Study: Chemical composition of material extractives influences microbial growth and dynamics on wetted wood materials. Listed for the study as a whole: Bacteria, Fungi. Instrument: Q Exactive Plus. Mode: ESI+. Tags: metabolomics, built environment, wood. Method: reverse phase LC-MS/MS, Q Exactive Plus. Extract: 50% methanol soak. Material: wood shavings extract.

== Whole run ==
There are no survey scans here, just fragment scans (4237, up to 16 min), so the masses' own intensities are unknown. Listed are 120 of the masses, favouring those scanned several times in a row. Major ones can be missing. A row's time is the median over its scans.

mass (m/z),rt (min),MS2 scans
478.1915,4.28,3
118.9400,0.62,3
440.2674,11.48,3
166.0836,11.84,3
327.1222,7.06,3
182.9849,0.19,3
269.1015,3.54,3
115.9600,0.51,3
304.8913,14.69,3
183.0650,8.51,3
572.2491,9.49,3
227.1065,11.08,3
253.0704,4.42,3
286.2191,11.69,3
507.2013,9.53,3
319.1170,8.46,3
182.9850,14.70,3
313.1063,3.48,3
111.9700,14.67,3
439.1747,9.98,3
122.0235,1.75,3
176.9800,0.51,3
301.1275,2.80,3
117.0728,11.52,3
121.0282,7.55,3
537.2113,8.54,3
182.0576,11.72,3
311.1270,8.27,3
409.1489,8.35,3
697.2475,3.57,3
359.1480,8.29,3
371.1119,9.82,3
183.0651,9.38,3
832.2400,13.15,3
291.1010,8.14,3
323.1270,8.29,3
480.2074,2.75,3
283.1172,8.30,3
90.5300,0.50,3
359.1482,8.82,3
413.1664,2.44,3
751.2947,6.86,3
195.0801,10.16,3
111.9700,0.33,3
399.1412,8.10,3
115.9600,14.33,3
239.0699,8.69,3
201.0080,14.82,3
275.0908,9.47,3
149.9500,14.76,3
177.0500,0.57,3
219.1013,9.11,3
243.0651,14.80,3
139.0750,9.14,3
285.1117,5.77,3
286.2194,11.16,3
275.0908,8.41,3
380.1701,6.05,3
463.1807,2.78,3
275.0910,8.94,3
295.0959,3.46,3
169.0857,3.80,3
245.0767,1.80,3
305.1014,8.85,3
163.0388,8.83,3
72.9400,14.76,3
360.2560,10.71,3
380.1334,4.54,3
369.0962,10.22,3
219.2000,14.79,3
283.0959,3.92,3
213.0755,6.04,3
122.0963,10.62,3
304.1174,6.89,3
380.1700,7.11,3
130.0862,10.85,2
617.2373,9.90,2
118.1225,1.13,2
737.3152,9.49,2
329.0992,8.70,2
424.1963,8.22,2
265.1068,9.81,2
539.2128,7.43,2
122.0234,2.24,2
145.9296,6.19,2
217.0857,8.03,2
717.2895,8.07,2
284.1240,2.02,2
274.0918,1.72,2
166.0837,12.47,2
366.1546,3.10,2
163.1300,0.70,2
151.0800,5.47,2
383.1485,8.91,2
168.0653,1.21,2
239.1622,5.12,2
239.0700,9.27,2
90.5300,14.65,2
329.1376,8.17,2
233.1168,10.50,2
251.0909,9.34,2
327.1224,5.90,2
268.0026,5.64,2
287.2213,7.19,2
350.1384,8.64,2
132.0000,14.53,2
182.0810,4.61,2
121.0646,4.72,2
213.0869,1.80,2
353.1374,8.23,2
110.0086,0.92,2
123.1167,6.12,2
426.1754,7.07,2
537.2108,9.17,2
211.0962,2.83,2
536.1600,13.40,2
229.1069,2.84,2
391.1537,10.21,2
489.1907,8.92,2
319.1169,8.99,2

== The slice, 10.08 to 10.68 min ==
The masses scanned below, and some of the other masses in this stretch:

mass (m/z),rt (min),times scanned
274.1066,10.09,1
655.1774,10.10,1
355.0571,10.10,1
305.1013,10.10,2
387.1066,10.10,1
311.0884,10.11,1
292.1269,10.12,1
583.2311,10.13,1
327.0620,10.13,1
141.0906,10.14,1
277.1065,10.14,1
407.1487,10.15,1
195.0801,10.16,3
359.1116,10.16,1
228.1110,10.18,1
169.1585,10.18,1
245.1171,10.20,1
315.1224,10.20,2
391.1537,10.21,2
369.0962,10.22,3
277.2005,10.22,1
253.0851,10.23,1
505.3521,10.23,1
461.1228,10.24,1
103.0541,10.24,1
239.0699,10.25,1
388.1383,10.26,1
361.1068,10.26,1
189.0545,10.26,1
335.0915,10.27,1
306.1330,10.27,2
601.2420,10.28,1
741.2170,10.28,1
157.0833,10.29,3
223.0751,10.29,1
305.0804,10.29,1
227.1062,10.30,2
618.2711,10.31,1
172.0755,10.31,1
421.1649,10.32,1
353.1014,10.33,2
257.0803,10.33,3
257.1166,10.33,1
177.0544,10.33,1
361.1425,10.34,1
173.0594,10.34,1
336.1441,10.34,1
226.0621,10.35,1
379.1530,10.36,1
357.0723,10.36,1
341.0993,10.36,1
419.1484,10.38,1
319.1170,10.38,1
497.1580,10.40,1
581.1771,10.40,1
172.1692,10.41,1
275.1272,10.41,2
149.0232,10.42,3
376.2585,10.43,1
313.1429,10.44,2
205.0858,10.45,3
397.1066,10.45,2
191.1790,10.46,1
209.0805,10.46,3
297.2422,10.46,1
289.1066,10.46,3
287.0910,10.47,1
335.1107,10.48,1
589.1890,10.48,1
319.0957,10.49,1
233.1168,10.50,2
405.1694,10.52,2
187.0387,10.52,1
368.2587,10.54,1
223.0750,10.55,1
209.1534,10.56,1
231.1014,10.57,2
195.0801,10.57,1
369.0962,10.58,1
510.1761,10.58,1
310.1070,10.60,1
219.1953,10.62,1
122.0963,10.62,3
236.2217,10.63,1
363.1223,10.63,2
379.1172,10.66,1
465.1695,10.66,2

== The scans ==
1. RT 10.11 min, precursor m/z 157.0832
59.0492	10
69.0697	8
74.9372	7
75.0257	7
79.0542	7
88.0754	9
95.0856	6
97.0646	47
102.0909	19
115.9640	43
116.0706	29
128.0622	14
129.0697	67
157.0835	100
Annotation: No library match. Formula: undetermined. Fragments with one fitting formula: 116.0706 C5H10NO2+, 88.0754 C4H10NO+, 59.0492 C3H7O+.

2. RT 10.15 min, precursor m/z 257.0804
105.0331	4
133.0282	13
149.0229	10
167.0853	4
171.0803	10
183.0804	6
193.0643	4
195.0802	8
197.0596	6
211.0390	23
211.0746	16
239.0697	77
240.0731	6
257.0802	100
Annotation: Ion formula C15H13O4+; adduct and structure open. Estimated probability 1.00.
Assigned peaks:
m/z 105.0331 C7H5O+
m/z 133.0282 C8H5O2+
m/z 149.0229 C8H5O3+
m/z 167.0853 C13H11+
m/z 171.0803 C12H11O+
m/z 183.0804 C13H11O+
m/z 193.0643 C14H9O+
m/z 195.0802 C14H11O+
m/z 197.0596 C13H9O2+
m/z 211.0390 C13H7O3+
m/z 211.0746 C14H11O2+
m/z 239.0697 C15H11O3+
m/z 257.0802 C15H13O4+ (precursor)

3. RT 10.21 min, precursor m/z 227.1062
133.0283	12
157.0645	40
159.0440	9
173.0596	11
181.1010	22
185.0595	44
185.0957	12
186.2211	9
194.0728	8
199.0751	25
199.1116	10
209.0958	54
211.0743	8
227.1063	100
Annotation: Ion formula C15H15O2+; adduct and structure open. Estimated probability 1.00.
Assigned peaks:
m/z 133.0283 C8H5O2+
m/z 157.0645 C11H9O+
m/z 159.0440 C10H7O2+
m/z 173.0596 C11H9O2+
m/z 181.1010 C14H13+
m/z 185.0595 C12H9O2+
m/z 185.0957 C13H13O+
m/z 199.0751 C13H11O2+
m/z 199.1116 C14H15O+
m/z 209.0958 C15H13O+
m/z 211.0743 C14H11O2+
m/z 227.1063 C15H15O2+ (precursor)

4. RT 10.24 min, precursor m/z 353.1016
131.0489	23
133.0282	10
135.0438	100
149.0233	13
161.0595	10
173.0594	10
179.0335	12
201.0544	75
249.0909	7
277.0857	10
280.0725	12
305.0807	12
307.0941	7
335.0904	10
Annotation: Ion formula C20H17O6+; adduct and structure open. Estimated probability 1.00.
Assigned peaks:
m/z 131.0489 C9H7O+
m/z 133.0282 C8H5O2+
m/z 135.0438 C8H7O2+
m/z 149.0233 C8H5O3+
m/z 161.0595 C10H9O2+
m/z 173.0594 C11H9O2+
m/z 179.0335 C9H7O4+
m/z 201.0544 C12H9O3+
m/z 249.0909 C17H13O2+
m/z 277.0857 C18H13O3+
m/z 305.0807 C19H13O4+
m/z 307.0941 C19H15O4+
m/z 335.0904 C20H15O5+

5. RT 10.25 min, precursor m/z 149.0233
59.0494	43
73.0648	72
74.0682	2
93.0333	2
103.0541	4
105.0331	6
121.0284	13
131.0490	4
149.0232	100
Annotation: Ion formula probably C8H5O3+. A better scan would help confirm this.

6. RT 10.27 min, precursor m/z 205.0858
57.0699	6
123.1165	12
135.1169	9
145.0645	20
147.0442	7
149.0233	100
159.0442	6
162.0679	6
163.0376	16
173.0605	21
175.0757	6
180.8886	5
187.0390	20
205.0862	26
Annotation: Ion formula probably C12H13O3+. Estimated probability 0.74.
Assigned peaks:
m/z 57.0699 C4H9+
m/z 145.0645 C10H9O+
m/z 147.0442 C9H7O2+
m/z 149.0233 C8H5O3+
m/z 159.0442 C10H7O2+
m/z 163.0376 C9H7O3+
m/z 173.0605 C11H9O2+
m/z 175.0757 C11H11O2+
m/z 205.0862 C12H13O3+ (precursor)

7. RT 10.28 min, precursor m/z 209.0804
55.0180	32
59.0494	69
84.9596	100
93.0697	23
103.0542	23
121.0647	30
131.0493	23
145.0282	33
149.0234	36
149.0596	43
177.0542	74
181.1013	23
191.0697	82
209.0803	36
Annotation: Ion formula C11H13O4+; adduct and structure open. Estimated probability 1.00.
Assigned peaks:
m/z 55.0180 C3H3O+
m/z 59.0494 C3H7O+
m/z 93.0697 C7H9+
m/z 103.0542 C8H7+
m/z 121.0647 C8H9O+
m/z 131.0493 C9H7O+
m/z 145.0282 C9H5O2+
m/z 149.0234 C8H5O3+
m/z 149.0596 C9H9O2+
m/z 177.0542 C10H9O3+
m/z 191.0697 C11H11O3+
m/z 209.0803 C11H13O4+ (precursor)
Possible structures for C11H12O4 [M+H]+ (probability):
0.19 Sinapaldehyde, COc1cc(C=CC=O)cc(OC)c1O
0.06 Methyl ferulate, COC(=O)C=Cc1ccc(O)c(OC)c1
0.75 not listed

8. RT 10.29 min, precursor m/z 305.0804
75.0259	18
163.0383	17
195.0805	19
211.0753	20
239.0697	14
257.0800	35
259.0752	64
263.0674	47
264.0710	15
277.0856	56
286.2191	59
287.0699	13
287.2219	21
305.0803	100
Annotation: Ion formula C19H13O4+; adduct and structure open.

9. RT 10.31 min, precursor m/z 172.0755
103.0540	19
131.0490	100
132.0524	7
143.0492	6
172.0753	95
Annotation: Ion formula probably C11H10NO+. Estimated probability 0.81.
Assigned peaks:
m/z 103.0540 C8H7+
m/z 131.0490 C9H7O+
m/z 143.0492 C10H7O+
m/z 172.0753 C11H10NO+ (precursor)

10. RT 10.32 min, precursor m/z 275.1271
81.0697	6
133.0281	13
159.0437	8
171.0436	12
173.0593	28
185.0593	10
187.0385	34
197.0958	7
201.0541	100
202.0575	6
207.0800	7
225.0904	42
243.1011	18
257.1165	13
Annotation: Ion formula C16H19O4+; adduct and structure open. Estimated probability 1.00.
Assigned peaks:
m/z 81.0697 C6H9+
m/z 133.0281 C8H5O2+
m/z 159.0437 C10H7O2+
m/z 171.0436 C11H7O2+
m/z 173.0593 C11H9O2+
m/z 185.0593 C12H9O2+
m/z 187.0385 C11H7O3+
m/z 197.0958 C14H13O+
m/z 201.0541 C12H9O3+
m/z 207.0800 C15H11O+
m/z 225.0904 C15H13O2+
m/z 243.1011 C15H15O3+
m/z 257.1165 C16H17O3+

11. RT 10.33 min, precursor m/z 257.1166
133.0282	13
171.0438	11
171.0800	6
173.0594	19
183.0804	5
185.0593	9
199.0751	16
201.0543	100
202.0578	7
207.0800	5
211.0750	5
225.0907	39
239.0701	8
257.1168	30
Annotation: Ion C16H17O3+, likely [M+H]+ of C16H16O3; structure open. Estimated probability 0.94.
Assigned peaks:
m/z 133.0282 C8H5O2+
m/z 171.0438 C11H7O2+
m/z 171.0800 C12H11O+
m/z 173.0594 C11H9O2+
m/z 183.0804 C13H11O+
m/z 185.0593 C12H9O2+
m/z 199.0751 C13H11O2+
m/z 201.0543 C12H9O3+
m/z 207.0800 C15H11O+
m/z 211.0750 C14H11O2+
m/z 225.0907 C15H13O2+
m/z 257.1168 C16H17O3+ (precursor)
Possible structures for C16H16O3 [M+H]+ (probability):
0.11 2-methoxy-3-(2-methylbut-3-en-2-yl)naphthalene-1,4-dione, C=CC(C)(C)C1=C(OC)C(=O)c2ccccc2C1=O
0.09 COC1=C(CC=C(C)C)C(=O)c2ccccc2C1=O
0.80 not listed

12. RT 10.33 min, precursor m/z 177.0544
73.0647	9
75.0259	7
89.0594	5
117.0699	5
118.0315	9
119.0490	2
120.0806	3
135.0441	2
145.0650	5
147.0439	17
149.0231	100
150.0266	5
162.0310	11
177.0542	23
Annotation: Ion formula probably C10H9O3+. Estimated probability 0.76.
Assigned peaks:
m/z 147.0439 C9H7O2+
m/z 149.0231 C8H5O3+
m/z 177.0542 C10H9O3+ (precursor)

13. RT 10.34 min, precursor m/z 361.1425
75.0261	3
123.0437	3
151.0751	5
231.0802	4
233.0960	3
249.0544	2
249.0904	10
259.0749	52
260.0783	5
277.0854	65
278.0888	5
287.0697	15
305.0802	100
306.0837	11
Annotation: Ion formula probably C23H21O4+. Estimated probability 0.61.
Assigned peaks:
m/z 151.0751 C9H11O2+
m/z 249.0904 C17H13O2+
m/z 259.0749 C18H11O2+
m/z 277.0854 C18H13O3+
m/z 287.0697 C19H11O3+
m/z 305.0802 C19H13O4+
Possible structures for C23H20O4 [M+H]+ (probability):
0.12 Cc1coc2c1c1c(c3oc(=O)cc(-c4ccccc4)c32)CCC(C)(C)O1
0.88 not listed

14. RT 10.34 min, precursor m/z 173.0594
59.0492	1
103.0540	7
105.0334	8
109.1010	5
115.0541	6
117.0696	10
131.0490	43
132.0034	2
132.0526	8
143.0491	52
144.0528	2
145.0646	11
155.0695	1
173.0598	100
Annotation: Ion formula C11H9O2+; adduct and structure open. Estimated probability 0.96.
Assigned peaks:
m/z 103.0540 C8H7+
m/z 105.0334 C7H5O+
m/z 115.0541 C9H7+
m/z 117.0696 C9H9+
m/z 131.0490 C9H7O+
m/z 143.0491 C10H7O+
m/z 145.0646 C10H9O+
m/z 173.0598 C11H9O2+ (precursor)

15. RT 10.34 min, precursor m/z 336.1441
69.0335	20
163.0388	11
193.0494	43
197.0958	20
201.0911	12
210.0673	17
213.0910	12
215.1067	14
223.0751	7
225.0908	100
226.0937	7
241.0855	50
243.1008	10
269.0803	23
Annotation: Ion formula probably C17H22NO6+. Estimated probability 0.59.
Assigned peaks:
m/z 69.0335 C4H5O+
m/z 163.0388 C9H7O3+
m/z 193.0494 C10H9O4+
m/z 197.0958 C14H13O+
m/z 201.0911 C13H13O2+
m/z 213.0910 C14H13O2+
m/z 215.1067 C14H15O2+
m/z 223.0751 C15H11O2+
m/z 225.0908 C15H13O2+
m/z 241.0855 C15H13O3+
m/z 243.1008 C15H15O3+
m/z 269.0803 C16H13O4+

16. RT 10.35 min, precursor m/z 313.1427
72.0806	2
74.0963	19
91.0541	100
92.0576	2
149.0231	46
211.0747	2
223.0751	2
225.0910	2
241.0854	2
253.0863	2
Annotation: Benzyl butyl phthalate, CCCCOC(=O)c1ccccc1C(=O)OCc1ccccc1 or a close isomer (C19H20O4, [M+H]+). Estimated probability 0.91. Class: Benzene and substituted derivatives.
Assigned peaks:
m/z 91.0541 C7H7+
m/z 149.0231 C8H5O3+

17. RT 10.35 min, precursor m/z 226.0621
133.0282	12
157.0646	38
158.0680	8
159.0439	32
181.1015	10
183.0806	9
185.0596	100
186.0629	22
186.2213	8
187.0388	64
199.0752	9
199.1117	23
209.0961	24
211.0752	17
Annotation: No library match. Formula candidates: C12H8N3O2+ 0.24.

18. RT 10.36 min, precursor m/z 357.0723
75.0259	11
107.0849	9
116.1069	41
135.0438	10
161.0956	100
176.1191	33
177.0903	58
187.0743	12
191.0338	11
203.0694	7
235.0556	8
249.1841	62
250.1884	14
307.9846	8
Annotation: Ion formula probably C17H18KO6+. This ion alone may not settle the call. Estimated probability 0.74.
Assigned peaks:
m/z 107.0849 C8H11+
m/z 135.0438 C8H7O2+
m/z 161.0956 C11H13O+
m/z 177.0903 C11H13O2+
m/z 191.0338 C10H7O4+

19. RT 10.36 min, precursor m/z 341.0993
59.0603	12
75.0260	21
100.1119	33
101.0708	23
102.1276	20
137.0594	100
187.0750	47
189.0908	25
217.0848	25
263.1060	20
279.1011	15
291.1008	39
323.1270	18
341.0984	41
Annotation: Ion formula probably C19H17O6+. A better scan would help confirm this. Estimated probability 0.67.
Assigned peaks:
m/z 137.0594 C8H9O2+
m/z 187.0750 C12H11O2+
m/z 189.0908 C12H13O2+
m/z 217.0848 C13H13O3+
m/z 263.1060 C18H15O2+
m/z 279.1011 C18H15O3+
m/z 341.0984 C19H17O6+ (precursor)

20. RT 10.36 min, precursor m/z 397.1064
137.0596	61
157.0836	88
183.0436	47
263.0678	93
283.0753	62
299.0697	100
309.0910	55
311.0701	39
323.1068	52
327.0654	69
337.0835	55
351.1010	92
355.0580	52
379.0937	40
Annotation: Ion C25H17O5+, likely [M+H]+ of C25H16O5; structure open. Estimated probability 0.94.
Assigned peaks:
m/z 183.0436 C12H7O2+
m/z 263.0678 C17H11O3+
m/z 283.0753 C20H11O2+
m/z 299.0697 C20H11O3+
m/z 309.0910 C22H13O2+
m/z 311.0701 C21H11O3+
m/z 323.1068 C23H15O2+
m/z 327.0654 C21H11O4+
m/z 337.0835 C23H13O3+
m/z 351.1010 C24H15O3+
m/z 379.0937 C25H15O4+

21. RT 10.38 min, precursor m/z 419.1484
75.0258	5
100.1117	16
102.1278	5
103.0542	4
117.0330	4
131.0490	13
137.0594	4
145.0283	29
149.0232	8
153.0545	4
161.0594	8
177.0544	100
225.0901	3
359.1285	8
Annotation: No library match. Formula candidates: C17H27N2O8S+ 0.09. Fragments with one fitting formula: 102.1278 C6H16N+, 100.1117 C6H14N+.

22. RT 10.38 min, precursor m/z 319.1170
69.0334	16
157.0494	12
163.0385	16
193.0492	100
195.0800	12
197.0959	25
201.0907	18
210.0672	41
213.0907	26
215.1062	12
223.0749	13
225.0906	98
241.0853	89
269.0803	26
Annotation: Ion C17H19O6+, likely [M+H]+ of C17H18O6; structure open. Estimated probability 0.80.
Assigned peaks:
m/z 69.0334 C4H5O+
m/z 157.0494 C7H9O4+
m/z 163.0385 C9H7O3+
m/z 193.0492 C10H9O4+
m/z 195.0800 C14H11O+
m/z 197.0959 C14H13O+
m/z 201.0907 C13H13O2+
m/z 213.0907 C14H13O2+
m/z 215.1062 C14H15O2+
m/z 223.0749 C15H11O2+
m/z 225.0906 C15H13O2+
m/z 241.0853 C15H13O3+
m/z 269.0803 C16H13O4+

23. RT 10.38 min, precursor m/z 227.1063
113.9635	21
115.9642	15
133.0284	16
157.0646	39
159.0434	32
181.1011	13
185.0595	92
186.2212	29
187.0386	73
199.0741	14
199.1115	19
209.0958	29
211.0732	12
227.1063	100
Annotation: Ion C15H15O2+, likely [M+H]+ of C15H14O2; structure open. Estimated probability 0.93.
Assigned peaks:
m/z 133.0284 C8H5O2+
m/z 157.0646 C11H9O+
m/z 159.0434 C10H7O2+
m/z 181.1011 C14H13+
m/z 185.0595 C12H9O2+
m/z 199.0741 C13H11O2+
m/z 199.1115 C14H15O+
m/z 209.0958 C15H13O+
m/z 211.0732 C14H11O2+
m/z 227.1063 C15H15O2+ (precursor)
Possible structures for C15H14O2 [M+H]+ (probability):
0.35 Deoxylapachol, CC(C)=CCC1=CC(=O)c2ccccc2C1=O
0.15 2-(2-methylbut-3-en-2-yl)naphthalene-1,4-dione, C=CC(C)(C)C1=CC(=O)c2ccccc2C1=O
0.50 not listed

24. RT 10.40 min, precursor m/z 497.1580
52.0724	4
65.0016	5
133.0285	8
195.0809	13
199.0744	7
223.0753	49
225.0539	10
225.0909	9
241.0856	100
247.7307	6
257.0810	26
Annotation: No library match. Formula candidates: C30H25O7+ 0.14.

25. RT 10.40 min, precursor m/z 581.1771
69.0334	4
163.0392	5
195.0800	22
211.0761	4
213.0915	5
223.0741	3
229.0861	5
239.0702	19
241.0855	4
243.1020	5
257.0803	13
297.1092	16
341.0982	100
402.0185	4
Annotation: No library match. Formula candidates: C27H34O12P+ 0.16.

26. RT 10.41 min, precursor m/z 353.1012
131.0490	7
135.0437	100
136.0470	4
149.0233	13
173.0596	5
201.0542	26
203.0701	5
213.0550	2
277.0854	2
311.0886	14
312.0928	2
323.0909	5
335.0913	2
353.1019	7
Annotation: Ion formula C20H17O6+; adduct and structure open. Estimated probability 0.99.
Assigned peaks:
m/z 131.0490 C9H7O+
m/z 135.0437 C8H7O2+
m/z 149.0233 C8H5O3+
m/z 173.0596 C11H9O2+
m/z 201.0542 C12H9O3+
m/z 203.0701 C12H11O3+
m/z 311.0886 C18H15O5+
m/z 323.0909 C19H15O5+
m/z 353.1019 C20H17O6+ (precursor)
Possible structures for C20H18O7 [M+H-H2O]+ (probability):
0.13 Sesaminone, O=C(c1ccc2c(c1)OCO2)C1COC(c2ccc3c(c2)OCO3)C1CO
0.09 paulownin, OC12COC(c3ccc4c(c3)OCO4)C1COC2c1ccc2c(c1)OCO2
0.08 4-Hydroxysesamin, OC1OC(c2ccc3c(c2)OCO3)C2COC(c3ccc4c(c3)OCO4)C12
0.04 OC1(c2ccc3c(c2)OCO3)OCC2C(c3ccc4c(c3)OCO4)OCC21 (in silico)
0.66 not listed

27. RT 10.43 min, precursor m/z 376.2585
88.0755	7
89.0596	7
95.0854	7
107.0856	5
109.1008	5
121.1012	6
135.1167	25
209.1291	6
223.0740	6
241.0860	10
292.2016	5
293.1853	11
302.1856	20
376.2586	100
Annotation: Ion C21H34N3O3+, likely [M+H]+ of C21H33N3O3; structure open. Estimated probability 0.94.
Assigned peaks:
m/z 88.0755 C4H10NO+
m/z 95.0854 C7H11+
m/z 107.0856 C8H11+
m/z 109.1008 C8H13+
m/z 121.1012 C9H13+
m/z 135.1167 C10H15+
m/z 209.1291 C11H17N2O2+
m/z 292.2016 C16H26N3O2+
m/z 293.1853 C16H25N2O3+
m/z 302.1856 C17H24N3O2+
m/z 376.2586 C21H34N3O3+ (precursor)
Possible structures for C21H33N3O3 [M+H]+ (probability):
0.39 CC(C)(C)C(=O)Nc1cc(NC(=O)C(C)(C)C)cc(NC(=O)C(C)(C)C)c1
0.05 N-[3,5-bis(2-methylbutanoylamino)phenyl]-2-methylbutanamide, CCC(C)C(=O)Nc1cc(NC(=O)C(C)CC)cc(NC(=O)C(C)CC)c1
0.56 not listed

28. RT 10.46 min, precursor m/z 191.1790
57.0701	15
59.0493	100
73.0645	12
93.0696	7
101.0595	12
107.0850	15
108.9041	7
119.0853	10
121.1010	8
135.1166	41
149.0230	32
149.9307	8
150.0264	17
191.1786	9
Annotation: Ion formula C14H23+; adduct and structure open. May be an in-source fragment. Some main peaks are unassigned, so the spectrum may be mixed.

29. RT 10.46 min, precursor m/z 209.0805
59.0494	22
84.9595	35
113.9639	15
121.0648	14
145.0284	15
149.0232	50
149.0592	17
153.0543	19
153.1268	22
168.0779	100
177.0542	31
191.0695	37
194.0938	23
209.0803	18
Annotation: Ion formula C11H13O4+; adduct and structure open. Estimated probability 1.00.
Assigned peaks:
m/z 59.0494 C3H7O+
m/z 121.0648 C8H9O+
m/z 145.0284 C9H5O2+
m/z 149.0232 C8H5O3+
m/z 149.0592 C9H9O2+
m/z 153.0543 C8H9O3+
m/z 177.0542 C10H9O3+
m/z 191.0695 C11H11O3+
m/z 209.0803 C11H13O4+ (precursor)

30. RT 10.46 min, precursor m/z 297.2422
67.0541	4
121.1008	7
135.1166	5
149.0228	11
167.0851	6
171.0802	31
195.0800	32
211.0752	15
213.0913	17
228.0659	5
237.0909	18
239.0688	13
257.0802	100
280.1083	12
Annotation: Ion formula probably C18H33O3+. A better scan would help confirm this. Some main peaks are unassigned, so the spectrum may be mixed.

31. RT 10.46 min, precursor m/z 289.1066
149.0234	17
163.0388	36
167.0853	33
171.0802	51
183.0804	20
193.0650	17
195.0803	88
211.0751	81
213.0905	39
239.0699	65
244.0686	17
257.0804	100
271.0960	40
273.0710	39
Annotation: Ion C16H17O5+, likely [M+H]+ of C16H16O5; structure open. Estimated probability 0.95.
Assigned peaks:
m/z 149.0234 C8H5O3+
m/z 163.0388 C9H7O3+
m/z 167.0853 C13H11+
m/z 171.0802 C12H11O+
m/z 183.0804 C13H11O+
m/z 193.0650 C14H9O+
m/z 195.0803 C14H11O+
m/z 211.0751 C14H11O2+
m/z 213.0905 C14H13O2+
m/z 239.0699 C15H11O3+
m/z 257.0804 C15H13O4+
m/z 271.0960 C16H15O4+

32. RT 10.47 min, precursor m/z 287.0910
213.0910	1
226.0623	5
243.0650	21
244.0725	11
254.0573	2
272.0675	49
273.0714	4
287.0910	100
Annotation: Ion formula C16H15O5+; adduct and structure open. Estimated probability 0.99.
Assigned peaks:
m/z 243.0650 C14H11O4+
m/z 287.0910 C16H15O5+ (precursor)

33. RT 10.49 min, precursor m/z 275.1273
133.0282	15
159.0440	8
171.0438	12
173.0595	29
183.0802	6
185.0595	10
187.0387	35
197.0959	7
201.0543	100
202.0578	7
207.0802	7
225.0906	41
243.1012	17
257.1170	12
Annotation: Ion formula C16H19O4+; adduct and structure open. Estimated probability 1.00.
Assigned peaks:
m/z 133.0282 C8H5O2+
m/z 159.0440 C10H7O2+
m/z 171.0438 C11H7O2+
m/z 173.0595 C11H9O2+
m/z 183.0802 C13H11O+
m/z 185.0595 C12H9O2+
m/z 187.0387 C11H7O3+
m/z 197.0959 C14H13O+
m/z 201.0543 C12H9O3+
m/z 207.0802 C15H11O+
m/z 225.0906 C15H13O2+
m/z 243.1012 C15H15O3+
m/z 257.1170 C16H17O3+

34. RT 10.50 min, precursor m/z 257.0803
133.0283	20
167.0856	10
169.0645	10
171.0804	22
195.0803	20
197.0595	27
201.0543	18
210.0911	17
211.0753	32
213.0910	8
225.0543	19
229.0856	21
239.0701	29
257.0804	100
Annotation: Ion formula C15H13O4+; adduct and structure open. Estimated probability 0.99.
Assigned peaks:
m/z 133.0283 C8H5O2+
m/z 167.0856 C13H11+
m/z 169.0645 C12H9O+
m/z 171.0804 C12H11O+
m/z 195.0803 C14H11O+
m/z 197.0595 C13H9O2+
m/z 201.0543 C12H9O3+
m/z 211.0753 C14H11O2+
m/z 213.0910 C14H13O2+
m/z 225.0543 C14H9O3+
m/z 229.0856 C14H13O3+
m/z 239.0701 C15H11O3+
m/z 257.0804 C15H13O4+ (precursor)

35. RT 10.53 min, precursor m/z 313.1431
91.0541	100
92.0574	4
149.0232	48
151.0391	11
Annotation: Benzyl butyl phthalate, CCCCOC(=O)c1ccccc1C(=O)OCc1ccccc1 or a close isomer (C19H20O4, [M+H]+). Estimated probability 0.97. Class: Benzene and substituted derivatives.
Assigned peaks:
m/z 91.0541 C7H7+
m/z 149.0232 C8H5O3+
m/z 151.0391 C8H7O3+
Possible structures for C19H20O4 [M+H]+ (probability):
0.48 Benzyl butyl phthalate, CCCCOC(=O)c1ccccc1C(=O)OCc1ccccc1
0.52 not listed

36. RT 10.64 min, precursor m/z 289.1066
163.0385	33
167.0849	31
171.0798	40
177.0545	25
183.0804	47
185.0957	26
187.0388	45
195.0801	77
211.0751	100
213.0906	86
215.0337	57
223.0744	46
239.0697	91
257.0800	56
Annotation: Ion C16H17O5+, likely [M+H]+ of C16H16O5; structure open. Estimated probability 0.95.
Assigned peaks:
m/z 163.0385 C9H7O3+
m/z 167.0849 C13H11+
m/z 171.0798 C12H11O+
m/z 177.0545 C10H9O3+
m/z 183.0804 C13H11O+
m/z 185.0957 C13H13O+
m/z 187.0388 C11H7O3+
m/z 195.0801 C14H11O+
m/z 211.0751 C14H11O2+
m/z 213.0906 C14H13O2+
m/z 215.0337 C12H7O4+
m/z 223.0744 C15H11O2+
m/z 239.0697 C15H11O3+
m/z 257.0800 C15H13O4+

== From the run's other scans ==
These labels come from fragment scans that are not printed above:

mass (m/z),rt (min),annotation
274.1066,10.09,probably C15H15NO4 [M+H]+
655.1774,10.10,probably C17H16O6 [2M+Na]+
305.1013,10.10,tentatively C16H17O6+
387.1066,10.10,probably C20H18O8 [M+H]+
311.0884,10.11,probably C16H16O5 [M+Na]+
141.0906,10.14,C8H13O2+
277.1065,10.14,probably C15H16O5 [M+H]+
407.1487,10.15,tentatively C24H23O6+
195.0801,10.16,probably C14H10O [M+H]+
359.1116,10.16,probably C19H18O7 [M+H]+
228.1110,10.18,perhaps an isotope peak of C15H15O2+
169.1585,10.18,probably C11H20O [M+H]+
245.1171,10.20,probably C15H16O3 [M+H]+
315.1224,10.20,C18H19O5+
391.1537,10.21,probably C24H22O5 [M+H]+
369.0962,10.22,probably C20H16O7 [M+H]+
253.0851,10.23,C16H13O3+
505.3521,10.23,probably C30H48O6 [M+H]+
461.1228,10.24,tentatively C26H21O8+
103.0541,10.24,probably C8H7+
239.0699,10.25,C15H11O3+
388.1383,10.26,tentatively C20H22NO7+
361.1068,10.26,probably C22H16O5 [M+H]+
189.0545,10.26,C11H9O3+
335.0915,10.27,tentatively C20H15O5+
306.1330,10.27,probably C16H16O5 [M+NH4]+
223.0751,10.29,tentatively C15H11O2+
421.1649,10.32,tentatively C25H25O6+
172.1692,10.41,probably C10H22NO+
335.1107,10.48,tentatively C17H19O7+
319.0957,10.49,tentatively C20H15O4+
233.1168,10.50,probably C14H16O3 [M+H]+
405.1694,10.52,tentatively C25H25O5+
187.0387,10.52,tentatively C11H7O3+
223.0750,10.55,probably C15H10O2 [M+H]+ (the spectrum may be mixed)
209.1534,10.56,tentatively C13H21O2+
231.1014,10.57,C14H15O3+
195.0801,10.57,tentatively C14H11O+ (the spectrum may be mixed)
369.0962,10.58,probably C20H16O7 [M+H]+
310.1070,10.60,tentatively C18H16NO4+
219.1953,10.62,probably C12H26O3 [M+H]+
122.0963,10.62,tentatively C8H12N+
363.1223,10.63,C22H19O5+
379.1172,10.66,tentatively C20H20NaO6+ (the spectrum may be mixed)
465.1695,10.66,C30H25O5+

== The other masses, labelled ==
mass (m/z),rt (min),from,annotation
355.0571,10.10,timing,probably [M+K]+ of the molecule that gives 655.1774 (C17H16O6)
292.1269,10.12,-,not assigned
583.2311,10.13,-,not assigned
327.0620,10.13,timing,probably [M+K]+ of the molecule that gives 311.0884 (C16H16O5)
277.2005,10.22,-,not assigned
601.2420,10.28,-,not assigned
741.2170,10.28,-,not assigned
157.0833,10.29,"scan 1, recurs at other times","not assigned (perhaps background, or a peak's tail)"
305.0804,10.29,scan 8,probably C19H13O4+
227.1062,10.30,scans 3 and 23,probably C15H14O2 [M+H]+
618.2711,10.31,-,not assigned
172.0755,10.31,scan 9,tentatively C11H10NO+
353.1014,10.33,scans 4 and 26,C20H17O6+
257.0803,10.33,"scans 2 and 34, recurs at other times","C15H13O4+ (perhaps background, or a peak's tail)"
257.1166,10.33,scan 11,probably C16H16O3 [M+H]+
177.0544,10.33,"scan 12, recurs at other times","tentatively C10H9O3+ (perhaps background, or a peak's tail)"
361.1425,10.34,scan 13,tentatively C23H21O4+
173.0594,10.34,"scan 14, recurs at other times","C11H9O2+ (perhaps background, or a peak's tail)"
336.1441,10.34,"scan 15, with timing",probably [M+NH4]+ of the molecule that gives 319.1170 (C17H18O6)
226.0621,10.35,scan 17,not assigned
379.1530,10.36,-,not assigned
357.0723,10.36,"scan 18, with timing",probably [M+K]+ of the molecule that gives 319.1170 (C17H18O6)
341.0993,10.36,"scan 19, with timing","tentatively C19H17O6+, though it may just be [M+Na]+ of the molecule that gives 319.1170 (C17H18O6)"
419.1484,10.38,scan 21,not assigned
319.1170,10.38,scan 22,probably C17H18O6 [M+H]+
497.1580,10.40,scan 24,not assigned
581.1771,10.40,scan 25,not assigned
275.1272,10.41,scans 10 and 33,C16H19O4+
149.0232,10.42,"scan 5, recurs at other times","tentatively C8H5O3+ (perhaps background, or a peak's tail)"
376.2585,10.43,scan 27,probably C21H33N3O3 [M+H]+
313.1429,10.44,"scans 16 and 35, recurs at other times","Benzyl butyl phthalate or an isomer, C19H20O4 [M+H]+, usually a lab contaminant (perhaps background, or a peak's tail)"
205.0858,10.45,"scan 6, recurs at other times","tentatively C12H13O3+ (perhaps background, or a peak's tail)"
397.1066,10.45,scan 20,probably C25H16O5 [M+H]+
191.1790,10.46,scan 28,probably C14H23+ (the spectrum may be mixed)
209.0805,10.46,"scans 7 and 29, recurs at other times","C11H13O4+ (perhaps background, or a peak's tail)"
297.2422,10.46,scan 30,tentatively C18H33O3+ (the spectrum may be mixed)
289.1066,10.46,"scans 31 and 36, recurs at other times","probably C16H16O5 [M+H]+ (perhaps background, or a peak's tail)"
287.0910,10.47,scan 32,C16H15O5+
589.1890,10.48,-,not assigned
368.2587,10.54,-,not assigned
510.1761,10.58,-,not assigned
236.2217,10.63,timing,probably [M+NH4]+ of the molecule that gives 219.1953 (C12H26O3)

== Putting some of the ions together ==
- At 10.10 min, 2 masses probably come from one molecule, C17H16O6: 655.1774 [2M+Na]+ and 355.0571 [M+K]+.
- At 10.11 min, 2 masses probably come from one molecule, C16H16O5: 311.0884 [M+Na]+ and 327.0620 [M+K]+.
- At 10.38 min, 3 masses probably come from one molecule, C17H18O6: 319.1170 [M+H]+, 336.1441 [M+NH4]+ and 357.0723 [M+K]+.
- At 10.62 min, 2 masses probably come from one molecule, C12H26O3: 219.1953 [M+H]+ and 236.2217 [M+NH4]+.